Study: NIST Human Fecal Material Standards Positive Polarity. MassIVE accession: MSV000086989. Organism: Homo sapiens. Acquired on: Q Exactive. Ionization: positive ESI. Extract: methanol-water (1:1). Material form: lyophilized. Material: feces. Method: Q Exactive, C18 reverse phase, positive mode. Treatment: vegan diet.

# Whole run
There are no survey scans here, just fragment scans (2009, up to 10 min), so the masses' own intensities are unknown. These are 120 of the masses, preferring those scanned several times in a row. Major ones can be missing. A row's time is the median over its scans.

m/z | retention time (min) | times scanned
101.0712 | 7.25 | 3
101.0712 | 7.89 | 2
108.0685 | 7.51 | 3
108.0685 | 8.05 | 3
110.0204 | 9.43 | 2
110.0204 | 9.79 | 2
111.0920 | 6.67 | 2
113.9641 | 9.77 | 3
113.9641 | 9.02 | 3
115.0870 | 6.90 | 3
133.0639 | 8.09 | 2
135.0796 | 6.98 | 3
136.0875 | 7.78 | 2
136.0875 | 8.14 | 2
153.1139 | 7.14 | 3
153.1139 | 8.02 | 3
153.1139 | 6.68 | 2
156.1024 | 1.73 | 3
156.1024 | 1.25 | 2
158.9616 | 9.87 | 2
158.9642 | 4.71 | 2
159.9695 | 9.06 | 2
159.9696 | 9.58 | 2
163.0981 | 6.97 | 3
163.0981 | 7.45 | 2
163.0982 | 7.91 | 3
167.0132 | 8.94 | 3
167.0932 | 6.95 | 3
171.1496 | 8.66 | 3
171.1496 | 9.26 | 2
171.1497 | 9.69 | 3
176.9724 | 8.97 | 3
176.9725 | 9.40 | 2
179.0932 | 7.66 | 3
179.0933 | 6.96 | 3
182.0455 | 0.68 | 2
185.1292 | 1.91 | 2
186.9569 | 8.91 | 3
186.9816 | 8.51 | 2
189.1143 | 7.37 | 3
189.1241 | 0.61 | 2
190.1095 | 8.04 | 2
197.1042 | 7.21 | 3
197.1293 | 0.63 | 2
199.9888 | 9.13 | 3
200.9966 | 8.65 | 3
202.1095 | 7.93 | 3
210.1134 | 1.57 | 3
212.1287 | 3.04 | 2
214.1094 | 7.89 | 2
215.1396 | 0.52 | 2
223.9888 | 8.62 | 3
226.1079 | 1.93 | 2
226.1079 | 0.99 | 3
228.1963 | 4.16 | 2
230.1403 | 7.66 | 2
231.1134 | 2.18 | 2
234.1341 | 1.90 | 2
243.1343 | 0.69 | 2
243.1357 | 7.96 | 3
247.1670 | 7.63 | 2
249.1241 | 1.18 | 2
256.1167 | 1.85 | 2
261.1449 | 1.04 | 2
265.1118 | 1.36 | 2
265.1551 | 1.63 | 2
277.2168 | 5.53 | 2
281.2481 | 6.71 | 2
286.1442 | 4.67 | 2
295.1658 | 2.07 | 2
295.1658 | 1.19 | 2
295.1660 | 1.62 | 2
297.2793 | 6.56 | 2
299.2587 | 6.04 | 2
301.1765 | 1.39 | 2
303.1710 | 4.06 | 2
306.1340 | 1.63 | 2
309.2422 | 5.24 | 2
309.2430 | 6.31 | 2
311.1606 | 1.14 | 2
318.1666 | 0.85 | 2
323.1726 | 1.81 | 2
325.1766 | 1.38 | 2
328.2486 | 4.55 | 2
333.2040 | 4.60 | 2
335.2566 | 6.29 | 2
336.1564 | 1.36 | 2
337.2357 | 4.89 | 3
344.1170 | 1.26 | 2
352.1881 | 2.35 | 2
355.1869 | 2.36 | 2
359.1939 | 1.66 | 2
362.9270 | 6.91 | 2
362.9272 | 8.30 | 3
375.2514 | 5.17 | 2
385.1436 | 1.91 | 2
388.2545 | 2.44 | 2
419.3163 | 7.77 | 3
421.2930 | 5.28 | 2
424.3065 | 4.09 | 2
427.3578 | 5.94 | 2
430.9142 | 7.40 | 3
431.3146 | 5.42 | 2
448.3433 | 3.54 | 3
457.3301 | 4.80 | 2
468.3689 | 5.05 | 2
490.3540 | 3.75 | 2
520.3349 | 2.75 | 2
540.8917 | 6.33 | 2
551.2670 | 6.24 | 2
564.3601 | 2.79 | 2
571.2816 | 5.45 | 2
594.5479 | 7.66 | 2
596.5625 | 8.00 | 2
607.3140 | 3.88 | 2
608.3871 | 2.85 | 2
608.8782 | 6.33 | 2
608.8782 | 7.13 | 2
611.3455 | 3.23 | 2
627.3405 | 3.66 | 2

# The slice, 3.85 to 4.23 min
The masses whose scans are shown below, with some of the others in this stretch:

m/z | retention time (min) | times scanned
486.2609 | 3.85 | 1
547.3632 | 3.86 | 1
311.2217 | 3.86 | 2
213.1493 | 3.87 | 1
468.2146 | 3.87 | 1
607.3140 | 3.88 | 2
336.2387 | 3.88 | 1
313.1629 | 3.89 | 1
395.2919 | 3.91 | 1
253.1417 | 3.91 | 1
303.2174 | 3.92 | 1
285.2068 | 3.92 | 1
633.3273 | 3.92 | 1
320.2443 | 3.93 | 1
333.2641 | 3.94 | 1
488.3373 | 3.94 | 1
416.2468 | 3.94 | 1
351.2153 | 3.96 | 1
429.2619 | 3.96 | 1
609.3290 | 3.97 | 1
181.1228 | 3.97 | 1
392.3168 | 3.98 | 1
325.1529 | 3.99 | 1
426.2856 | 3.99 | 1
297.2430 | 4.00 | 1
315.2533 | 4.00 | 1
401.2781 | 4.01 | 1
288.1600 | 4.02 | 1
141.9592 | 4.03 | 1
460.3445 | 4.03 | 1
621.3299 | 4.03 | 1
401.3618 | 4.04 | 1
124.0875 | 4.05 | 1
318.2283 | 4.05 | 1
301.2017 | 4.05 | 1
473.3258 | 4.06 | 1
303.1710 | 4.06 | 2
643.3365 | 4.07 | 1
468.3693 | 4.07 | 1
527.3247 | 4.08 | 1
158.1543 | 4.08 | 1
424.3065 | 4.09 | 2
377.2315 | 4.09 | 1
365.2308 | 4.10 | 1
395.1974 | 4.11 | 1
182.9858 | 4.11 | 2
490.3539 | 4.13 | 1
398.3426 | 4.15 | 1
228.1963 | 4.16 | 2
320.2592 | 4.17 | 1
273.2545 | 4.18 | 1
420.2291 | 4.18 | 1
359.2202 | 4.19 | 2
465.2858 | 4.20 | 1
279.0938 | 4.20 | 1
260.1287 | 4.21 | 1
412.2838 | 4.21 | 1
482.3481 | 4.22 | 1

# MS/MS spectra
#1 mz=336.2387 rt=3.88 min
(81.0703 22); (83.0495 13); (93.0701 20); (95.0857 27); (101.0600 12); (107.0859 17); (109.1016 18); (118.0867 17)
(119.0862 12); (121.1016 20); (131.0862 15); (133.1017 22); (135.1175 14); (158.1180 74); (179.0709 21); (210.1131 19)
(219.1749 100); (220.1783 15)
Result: Best ion formula, uncertain: C16H34NO6+.
Assigned peaks:
m/z 219.1749 C15H23O+
m/z 179.0709 C10H11O3+
m/z 158.1180 C8H16NO2+
m/z 135.1175 C10H15+
m/z 133.1017 C10H13+
m/z 131.0862 C10H11+
m/z 121.1016 C9H13+
m/z 119.0862 C9H11+
m/z 109.1016 C8H13+
m/z 107.0859 C8H11+
m/z 101.0600 C5H9O2+
m/z 95.0857 C7H11+
m/z 93.0701 C7H9+
m/z 83.0495 C5H7O+
m/z 81.0703 C6H9+

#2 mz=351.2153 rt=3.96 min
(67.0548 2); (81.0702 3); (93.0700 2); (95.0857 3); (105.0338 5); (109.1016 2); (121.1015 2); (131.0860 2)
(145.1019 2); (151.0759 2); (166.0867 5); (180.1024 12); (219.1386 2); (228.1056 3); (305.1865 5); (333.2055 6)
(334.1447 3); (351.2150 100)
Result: Precursor loses H2O to 333.2055. Low-mass fragments fit 151.0759 C9H11O2+, 145.1019 C11H13+, 131.0860 C10H11+, 121.1015 C9H13+, 109.1016 C8H13+, 95.0857 C7H11+, 93.0700 C7H9+, 81.0702 C6H9+, 67.0548 C5H7+. Formula: undetermined. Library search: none.

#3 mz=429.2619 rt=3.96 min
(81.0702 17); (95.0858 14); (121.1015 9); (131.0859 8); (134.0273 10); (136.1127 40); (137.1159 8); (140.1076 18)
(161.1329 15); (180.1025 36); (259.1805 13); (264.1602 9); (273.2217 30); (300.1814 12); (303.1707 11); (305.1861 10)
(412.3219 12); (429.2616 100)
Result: Best ion formula, uncertain: C24H38NaO5+. This scan alone may not settle the call.

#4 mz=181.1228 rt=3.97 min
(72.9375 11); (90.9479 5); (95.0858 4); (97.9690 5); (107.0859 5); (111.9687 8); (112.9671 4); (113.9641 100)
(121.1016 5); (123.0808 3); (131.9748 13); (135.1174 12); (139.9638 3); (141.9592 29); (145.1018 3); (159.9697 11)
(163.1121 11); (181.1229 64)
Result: Best ion formula, uncertain: C11H17O2+. This spectrum alone may not be enough to confirm it. Some main peaks are unassigned, so the spectrum may be mixed.

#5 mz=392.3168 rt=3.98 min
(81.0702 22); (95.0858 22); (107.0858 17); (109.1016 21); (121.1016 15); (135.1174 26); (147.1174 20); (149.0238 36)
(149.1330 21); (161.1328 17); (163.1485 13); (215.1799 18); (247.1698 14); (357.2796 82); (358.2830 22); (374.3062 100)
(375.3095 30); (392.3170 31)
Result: Tentatively CC(CCC(=O)O)C1CCC2C3C(O)CC4CC(N)CCC4(C)C3CCC12C or a related isomer (C24H41NO3, [M+H]+).
Possible structures for C24H41NO3 [M+H]+ (probability):
CC(CCC(=O)O)C1CCC2C3C(O)CC4CC(N)CCC4(C)C3CCC12C (12%)
CC(CCC(=O)O)C1CCC2C3CCC4CC(N)CCC4(C)C3CC(O)C12C (8%)
not listed (80%)
Assigned peaks:
m/z 392.3170 C24H42NO3+ precursor
m/z 374.3062 C24H40NO2+ (loss of H2O)
m/z 357.2796 C24H37O2+ (loss of H2O + NH3)
m/z 247.1698 C16H23O2+
m/z 215.1799 C16H23+
m/z 163.1485 C12H19+
m/z 161.1328 C12H17+
m/z 149.1330 C11H17+
m/z 149.0238 C8H5O3+
m/z 147.1174 C11H15+
m/z 135.1174 C10H15+
m/z 121.1016 C9H13+
m/z 109.1016 C8H13+
m/z 107.0858 C8H11+
m/z 95.0858 C7H11+
m/z 81.0702 C6H9+

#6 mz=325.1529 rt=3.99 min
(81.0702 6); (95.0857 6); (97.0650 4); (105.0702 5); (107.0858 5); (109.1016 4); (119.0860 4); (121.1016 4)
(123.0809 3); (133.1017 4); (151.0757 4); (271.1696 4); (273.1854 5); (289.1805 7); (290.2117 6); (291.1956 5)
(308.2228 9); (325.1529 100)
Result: Likely formula C17H22N2O3 ([M+Na]+, ion C17H22N2NaO3+). Another ion of the same compound would help confirm this.
Assigned peaks:
m/z 325.1529 C17H22N2NaO3+ precursor
m/z 151.0757 C9H11O2+
m/z 133.1017 C10H13+
m/z 123.0809 C8H11O+
m/z 121.1016 C9H13+
m/z 119.0860 C9H11+
m/z 109.1016 C8H13+
m/z 107.0858 C8H11+
m/z 105.0702 C8H9+
m/z 97.0650 C6H9O+
m/z 95.0857 C7H11+
m/z 81.0702 C6H9+

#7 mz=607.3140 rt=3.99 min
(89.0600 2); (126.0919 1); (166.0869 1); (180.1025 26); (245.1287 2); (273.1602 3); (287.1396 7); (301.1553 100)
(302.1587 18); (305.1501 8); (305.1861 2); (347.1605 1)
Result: Best ion formula, uncertain: C33H43N4O7+.
Assigned peaks:
m/z 305.1501 C16H21N2O4+
m/z 301.1553 C17H21N2O3+
m/z 287.1396 C16H19N2O3+
m/z 180.1025 C10H14NO2+

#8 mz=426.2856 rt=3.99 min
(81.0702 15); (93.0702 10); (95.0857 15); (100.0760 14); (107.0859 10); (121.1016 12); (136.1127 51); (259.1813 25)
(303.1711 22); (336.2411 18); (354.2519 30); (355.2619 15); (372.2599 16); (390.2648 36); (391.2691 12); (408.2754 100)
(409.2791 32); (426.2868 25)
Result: Likely formula C23H39NO6 ([M+H]+, ion C23H40NO6+).
Assigned peaks:
m/z 426.2868 C23H40NO6+ precursor
m/z 408.2754 C23H38NO5+ (loss of H2O)
m/z 390.2648 C23H36NO4+ (loss of 2 H2O)
m/z 136.1127 C9H14N+
m/z 121.1016 C9H13+
m/z 107.0859 C8H11+
m/z 100.0760 C5H10NO+
m/z 95.0857 C7H11+
m/z 93.0702 C7H9+
m/z 81.0702 C6H9+

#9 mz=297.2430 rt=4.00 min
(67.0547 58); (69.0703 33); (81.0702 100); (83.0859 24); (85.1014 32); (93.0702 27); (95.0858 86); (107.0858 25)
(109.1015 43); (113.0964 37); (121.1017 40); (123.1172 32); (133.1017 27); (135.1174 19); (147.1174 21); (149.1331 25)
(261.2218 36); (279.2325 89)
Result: Tentatively the lipid FA 18:1;O2 (C18H34O4, [M+H-H2O]+).
Assigned peaks:
m/z 279.2325 C18H31O2+ (loss of H2O)
m/z 261.2218 C18H29O+ (loss of 2 H2O)
m/z 149.1331 C11H17+
m/z 147.1174 C11H15+
m/z 135.1174 C10H15+
m/z 133.1017 C10H13+
m/z 123.1172 C9H15+
m/z 121.1017 C9H13+
m/z 113.0964 C7H13O+
m/z 109.1015 C8H13+
m/z 107.0858 C8H11+
m/z 95.0858 C7H11+
m/z 93.0702 C7H9+
m/z 85.1014 C6H13+
m/z 83.0859 C6H11+
m/z 81.0702 C6H9+
m/z 69.0703 C5H9+
m/z 67.0547 C5H7+

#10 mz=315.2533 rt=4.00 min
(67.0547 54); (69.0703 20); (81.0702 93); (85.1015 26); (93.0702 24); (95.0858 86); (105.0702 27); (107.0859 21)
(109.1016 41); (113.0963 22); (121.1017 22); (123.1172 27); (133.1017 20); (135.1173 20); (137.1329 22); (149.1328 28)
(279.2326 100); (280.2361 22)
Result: Elutes with scan 9, and together they fit one molecule, C18H34O4, as [M+H-H2O]+ there and [M+H]+ here. The ion is then C18H35O4+.
Assigned peaks:
m/z 279.2326 C18H31O2+ (loss of 2 H2O)
m/z 149.1328 C11H17+
m/z 137.1329 C10H17+
m/z 135.1173 C10H15+
m/z 133.1017 C10H13+
m/z 123.1172 C9H15+
m/z 121.1017 C9H13+
m/z 113.0963 C7H13O+
m/z 109.1016 C8H13+
m/z 107.0859 C8H11+
m/z 105.0702 C8H9+
m/z 95.0858 C7H11+
m/z 93.0702 C7H9+
m/z 85.1015 C6H13+
m/z 81.0702 C6H9+
m/z 69.0703 C5H9+
m/z 67.0547 C5H7+

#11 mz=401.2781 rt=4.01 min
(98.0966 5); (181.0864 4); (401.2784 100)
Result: Best ion formula, uncertain: C22H38N2NaO3+. This scan alone may not settle the call.
Possible structures for C22H38N2O3 [M+Na]+ (probability):
CC(=O)NC1CCC2(C)CCC(C(C)C(=O)NC3CCCC3)C(O)C2C1C (22%)
CC(C)NC(=O)C(C)C1CCC2(C)CCC(NC(=O)C3CC3)C(C)C2C1O (10%)
CC(=O)NC1CCC2(C)CCC(C(C)C(=O)N3CCCCC3)C(O)C2C1C (9%)
not listed (59%)
Assigned peaks:
m/z 401.2784 C22H38N2NaO3+ precursor
m/z 181.0864 C10H13O3+
m/z 98.0966 C6H12N+

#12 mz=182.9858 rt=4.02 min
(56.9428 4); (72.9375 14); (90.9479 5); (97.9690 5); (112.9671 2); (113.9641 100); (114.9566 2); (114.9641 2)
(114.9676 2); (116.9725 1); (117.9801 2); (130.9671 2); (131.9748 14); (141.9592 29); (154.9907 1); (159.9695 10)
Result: Likely inorganic or metal-containing ion.

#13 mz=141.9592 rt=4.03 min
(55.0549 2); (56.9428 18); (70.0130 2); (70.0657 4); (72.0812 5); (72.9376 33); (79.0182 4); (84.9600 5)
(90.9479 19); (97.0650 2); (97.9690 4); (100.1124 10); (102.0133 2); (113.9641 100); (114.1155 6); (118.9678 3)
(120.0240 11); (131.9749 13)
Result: Likely inorganic or metal-containing ion.

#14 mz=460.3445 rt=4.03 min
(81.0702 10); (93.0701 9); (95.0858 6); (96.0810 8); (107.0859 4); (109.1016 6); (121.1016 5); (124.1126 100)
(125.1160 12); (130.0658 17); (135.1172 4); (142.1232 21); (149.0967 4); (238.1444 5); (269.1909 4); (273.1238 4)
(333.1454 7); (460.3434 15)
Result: Low-mass fragments fit 142.1232 C8H16NO+, 130.0658 C9H8N+, 124.1126 C8H14N+, 121.1016 C9H13+, 109.1016 C8H13+, 96.0810 C6H10N+, 95.0858 C7H11+, 93.0701 C7H9+, 81.0702 C6H9+. Commonly read as 130.0658 (indole methylene), though other structures fit. Candidate ion formulas, none certain: C28H46NO4+ 0.18. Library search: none.

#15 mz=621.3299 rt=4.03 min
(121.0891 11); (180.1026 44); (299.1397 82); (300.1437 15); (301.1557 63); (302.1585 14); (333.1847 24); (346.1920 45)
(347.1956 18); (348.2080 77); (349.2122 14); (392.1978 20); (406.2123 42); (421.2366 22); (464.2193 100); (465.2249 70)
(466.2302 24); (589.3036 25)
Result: Likely formula C34H44N4O7 ([M+H]+, ion C34H45N4O7+).
Assigned peaks:
m/z 589.3036 C33H41N4O6+ (loss of CH4O)
m/z 464.2193 C26H30N3O5+
m/z 421.2366 C25H31N3O3+•
m/z 406.2123 C21H30N2O6+•
m/z 392.1978 C23H26N3O3+
m/z 348.2080 C22H26N3O+
m/z 346.1920 C22H24N3O+
m/z 333.1847 C21H23N3O+•
m/z 301.1557 C17H21N2O3+
m/z 299.1397 C17H19N2O3+
m/z 180.1026 C10H14NO2+
m/z 121.0891 C8H11N+•

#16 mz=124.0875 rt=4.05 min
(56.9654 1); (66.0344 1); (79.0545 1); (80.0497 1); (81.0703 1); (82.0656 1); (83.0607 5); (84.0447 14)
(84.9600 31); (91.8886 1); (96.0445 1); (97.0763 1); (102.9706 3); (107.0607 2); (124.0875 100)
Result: Best ion formula, uncertain: C6H10N3+. May be an in-source fragment.

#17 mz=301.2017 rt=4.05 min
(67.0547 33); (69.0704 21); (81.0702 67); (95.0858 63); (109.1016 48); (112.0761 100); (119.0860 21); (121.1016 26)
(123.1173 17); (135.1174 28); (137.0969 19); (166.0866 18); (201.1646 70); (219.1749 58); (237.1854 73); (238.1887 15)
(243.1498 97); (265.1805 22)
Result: Precursor loses 2 H2O to 265.1805, CH2O2 + H2O to 237.1854. Low-mass fragments fit 137.0969 C9H13O+, 135.1174 C10H15+, 123.1173 C9H15+, 121.1016 C9H13+, 112.0761 C6H10NO+, 109.1016 C8H13+, 95.0858 C7H11+, 81.0702 C6H9+, 69.0704 C5H9+, 67.0547 C5H7+. Formula: undetermined. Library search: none.

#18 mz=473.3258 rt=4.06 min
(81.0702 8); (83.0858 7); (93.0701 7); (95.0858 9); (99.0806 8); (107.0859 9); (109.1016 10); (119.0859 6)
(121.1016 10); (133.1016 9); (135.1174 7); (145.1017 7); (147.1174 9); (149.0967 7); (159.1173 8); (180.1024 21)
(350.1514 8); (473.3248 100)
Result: Likely formula C27H46O5 ([M+Na]+, ion C27H46NaO5+). This scan alone may not settle the call.
Assigned peaks:
m/z 473.3248 C27H46NaO5+ precursor
m/z 159.1173 C12H15+
m/z 149.0967 C10H13O+
m/z 147.1174 C11H15+
m/z 145.1017 C11H13+
m/z 135.1174 C10H15+
m/z 133.1016 C10H13+
m/z 121.1016 C9H13+
m/z 119.0859 C9H11+
m/z 109.1016 C8H13+
m/z 107.0859 C8H11+
m/z 99.0806 C6H11O+
m/z 95.0858 C7H11+
m/z 93.0701 C7H9+
m/z 83.0858 C6H11+
m/z 81.0702 C6H9+

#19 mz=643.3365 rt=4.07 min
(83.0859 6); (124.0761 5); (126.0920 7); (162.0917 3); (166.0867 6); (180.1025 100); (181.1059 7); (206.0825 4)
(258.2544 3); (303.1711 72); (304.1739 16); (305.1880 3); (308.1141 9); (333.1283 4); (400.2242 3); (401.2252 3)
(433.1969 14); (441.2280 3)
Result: Low-mass fragments fit 126.0920 C7H12NO+, 83.0859 C6H11+. Formula: undetermined. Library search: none.

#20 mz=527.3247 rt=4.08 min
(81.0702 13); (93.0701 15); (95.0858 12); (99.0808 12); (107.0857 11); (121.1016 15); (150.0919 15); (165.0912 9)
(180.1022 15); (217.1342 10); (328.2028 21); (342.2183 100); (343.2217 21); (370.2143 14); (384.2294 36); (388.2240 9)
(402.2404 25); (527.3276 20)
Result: Low-mass fragments fit 150.0919 C9H12NO+, 121.1016 C9H13+, 107.0857 C8H11+, 99.0808 C6H11O+, 95.0858 C7H11+, 93.0701 C7H9+, 81.0702 C6H9+. Formula: undetermined. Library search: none.

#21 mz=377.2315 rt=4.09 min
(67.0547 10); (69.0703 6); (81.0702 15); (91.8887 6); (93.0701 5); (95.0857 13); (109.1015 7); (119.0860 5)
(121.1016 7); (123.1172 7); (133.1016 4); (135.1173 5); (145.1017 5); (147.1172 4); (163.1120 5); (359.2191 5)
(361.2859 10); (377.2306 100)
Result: Low-mass fragments fit 163.1120 C11H15O+, 147.1172 C11H15+, 145.1017 C11H13+, 135.1173 C10H15+, 133.1016 C10H13+, 123.1172 C9H15+, 121.1016 C9H13+, 119.0860 C9H11+, 109.1015 C8H13+, 95.0857 C7H11+, 93.0701 C7H9+, 81.0702 C6H9+, 69.0703 C5H9+, 67.0547 C5H7+. Formula: undetermined. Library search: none.

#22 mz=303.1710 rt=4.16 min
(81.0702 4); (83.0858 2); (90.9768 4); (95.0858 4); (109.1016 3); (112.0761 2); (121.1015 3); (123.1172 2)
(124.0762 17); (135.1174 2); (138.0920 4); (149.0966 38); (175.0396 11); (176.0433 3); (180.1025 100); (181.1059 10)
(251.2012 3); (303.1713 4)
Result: Appears at about the same time as scan 6, and together they fit one molecule, C17H22N2O3, as [M+Na]+ there and [M+H]+ here. So this ion is probably C17H23N2O3+.
Assigned peaks:
m/z 303.1713 C17H23N2O3+ precursor
m/z 180.1025 C10H14NO2+
m/z 175.0396 C10H7O3+
m/z 149.0966 C10H13O+
m/z 124.0762 C7H10NO+
m/z 95.0858 C7H11+

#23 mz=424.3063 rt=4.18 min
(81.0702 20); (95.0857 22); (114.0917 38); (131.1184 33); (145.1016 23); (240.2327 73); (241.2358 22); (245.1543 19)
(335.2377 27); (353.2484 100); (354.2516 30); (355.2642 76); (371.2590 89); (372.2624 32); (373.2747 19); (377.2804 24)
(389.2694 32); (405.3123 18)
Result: Precursor loses H2O + NH3 to 389.2694. Candidate ion formulas, none certain: C24H42NO5+ 0.52. Under C24H42NO5+: fragment formulas: 389.2694 C24H37O4+, 371.2590 C24H35O3+, 353.2484 C24H33O2+, 335.2377 C24H31O+, 240.2327 C15H30NO+, 145.1016 C11H13+, 95.0857 C7H11+, 81.0702 C6H9+. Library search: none.

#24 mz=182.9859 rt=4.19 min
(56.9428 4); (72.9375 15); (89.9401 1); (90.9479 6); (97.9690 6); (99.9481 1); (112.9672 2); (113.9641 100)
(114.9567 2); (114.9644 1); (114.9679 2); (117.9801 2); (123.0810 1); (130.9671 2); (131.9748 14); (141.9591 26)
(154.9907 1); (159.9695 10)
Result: Likely inorganic or metal-containing ion.

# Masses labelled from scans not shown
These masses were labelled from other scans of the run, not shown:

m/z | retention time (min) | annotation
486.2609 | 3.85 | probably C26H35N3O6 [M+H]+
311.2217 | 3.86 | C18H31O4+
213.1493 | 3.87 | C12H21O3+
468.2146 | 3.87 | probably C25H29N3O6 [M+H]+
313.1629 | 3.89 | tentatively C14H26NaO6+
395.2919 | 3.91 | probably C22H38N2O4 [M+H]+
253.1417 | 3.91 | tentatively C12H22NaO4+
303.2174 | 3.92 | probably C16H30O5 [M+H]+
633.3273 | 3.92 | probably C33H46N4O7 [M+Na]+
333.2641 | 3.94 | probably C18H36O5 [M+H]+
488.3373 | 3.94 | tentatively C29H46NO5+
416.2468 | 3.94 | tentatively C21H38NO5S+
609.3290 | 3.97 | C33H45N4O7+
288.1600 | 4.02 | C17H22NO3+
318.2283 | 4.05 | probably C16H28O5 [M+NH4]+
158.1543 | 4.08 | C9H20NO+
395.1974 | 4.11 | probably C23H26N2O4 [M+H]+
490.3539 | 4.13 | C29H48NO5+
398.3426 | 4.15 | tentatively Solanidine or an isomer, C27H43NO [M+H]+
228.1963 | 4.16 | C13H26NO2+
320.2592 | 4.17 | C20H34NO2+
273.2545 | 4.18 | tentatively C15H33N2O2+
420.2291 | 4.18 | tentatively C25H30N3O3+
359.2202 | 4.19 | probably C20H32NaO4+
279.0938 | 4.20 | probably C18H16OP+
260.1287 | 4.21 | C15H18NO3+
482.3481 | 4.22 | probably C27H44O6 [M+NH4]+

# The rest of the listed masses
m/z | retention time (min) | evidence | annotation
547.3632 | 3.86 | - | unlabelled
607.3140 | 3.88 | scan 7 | tentatively C33H43N4O7+
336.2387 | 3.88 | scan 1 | tentatively C16H34NO6+
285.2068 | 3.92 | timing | probably [M+H-H2O]+ of the molecule that gives 303.2174 (C16H30O5)
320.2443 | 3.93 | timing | probably [M+NH4]+ of the molecule that gives 303.2174 (C16H30O5)
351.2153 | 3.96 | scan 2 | unlabelled
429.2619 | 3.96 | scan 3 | tentatively C24H38NaO5+
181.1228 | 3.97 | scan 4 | tentatively C11H17O2+ (the spectrum may be mixed)
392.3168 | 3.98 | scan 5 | tentatively CC(CCC(=O)O)C1CCC2C3C(O)CC4CC(N)CCC4(C)C3CCC12C or an isomer, C24H41NO3 [M+H]+
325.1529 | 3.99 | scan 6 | probably C17H22N2O3 [M+Na]+
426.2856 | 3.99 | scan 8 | probably C23H39NO6 [M+H]+
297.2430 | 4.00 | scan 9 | tentatively FA 18:1;O2, C18H34O4 [M+H-H2O]+
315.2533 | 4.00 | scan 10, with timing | probably [M+H]+ of the molecule that gives 297.2430 (tentatively FA 18:1;O2)
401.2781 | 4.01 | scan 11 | tentatively C22H38N2NaO3+
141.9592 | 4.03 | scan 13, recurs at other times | probably an inorganic or metal-containing ion (perhaps background, or a peak's tail)
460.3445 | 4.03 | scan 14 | unlabelled
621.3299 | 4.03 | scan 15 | probably C34H44N4O7 [M+H]+
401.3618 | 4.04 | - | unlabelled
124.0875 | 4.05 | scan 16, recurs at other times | tentatively C6H10N3+ (perhaps background, or a peak's tail)
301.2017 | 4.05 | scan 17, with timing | probably [M+H]+ of the molecule that gives 318.2283 (C16H28O5)
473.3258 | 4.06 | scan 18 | probably C27H46O5 [M+Na]+
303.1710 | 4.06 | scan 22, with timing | probably [M+H]+ of the molecule that gives 325.1529 (C17H22N2O3)
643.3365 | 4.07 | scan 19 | unlabelled
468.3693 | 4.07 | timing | probably [M+NH4]+ of the molecule that gives 473.3258 (C27H46O5)
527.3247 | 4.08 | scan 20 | unlabelled
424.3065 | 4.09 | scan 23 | unlabelled
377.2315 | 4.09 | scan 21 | unlabelled
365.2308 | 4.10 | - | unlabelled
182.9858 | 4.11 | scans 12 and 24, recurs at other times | probably an inorganic or metal-containing ion (perhaps background, or a peak's tail)
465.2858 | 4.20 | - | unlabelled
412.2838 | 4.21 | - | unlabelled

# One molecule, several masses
- At 3.92 min, 3 masses probably come from one molecule, C16H30O5: 303.2174 [M+H]+, 320.2443 [M+NH4]+ and 285.2068 [M+H-H2O]+.
- At 3.99 min, 2 masses probably come from one molecule, C17H22N2O3: 325.1529 [M+Na]+ and 303.1710 [M+H]+.
- At 4.00 min, 2 masses probably come from one molecule, tentatively FA 18:1;O2 (C18H34O4): 297.2430 [M+H-H2O]+ and 315.2533 [M+H]+.
- At 4.05 min, 2 masses probably come from one molecule, C16H28O5: 318.2283 [M+NH4]+ and 301.2017 [M+H]+.
- At 4.06 min, 2 masses probably come from one molecule, C27H46O5: 473.3258 [M+Na]+ and 468.3693 [M+NH4]+.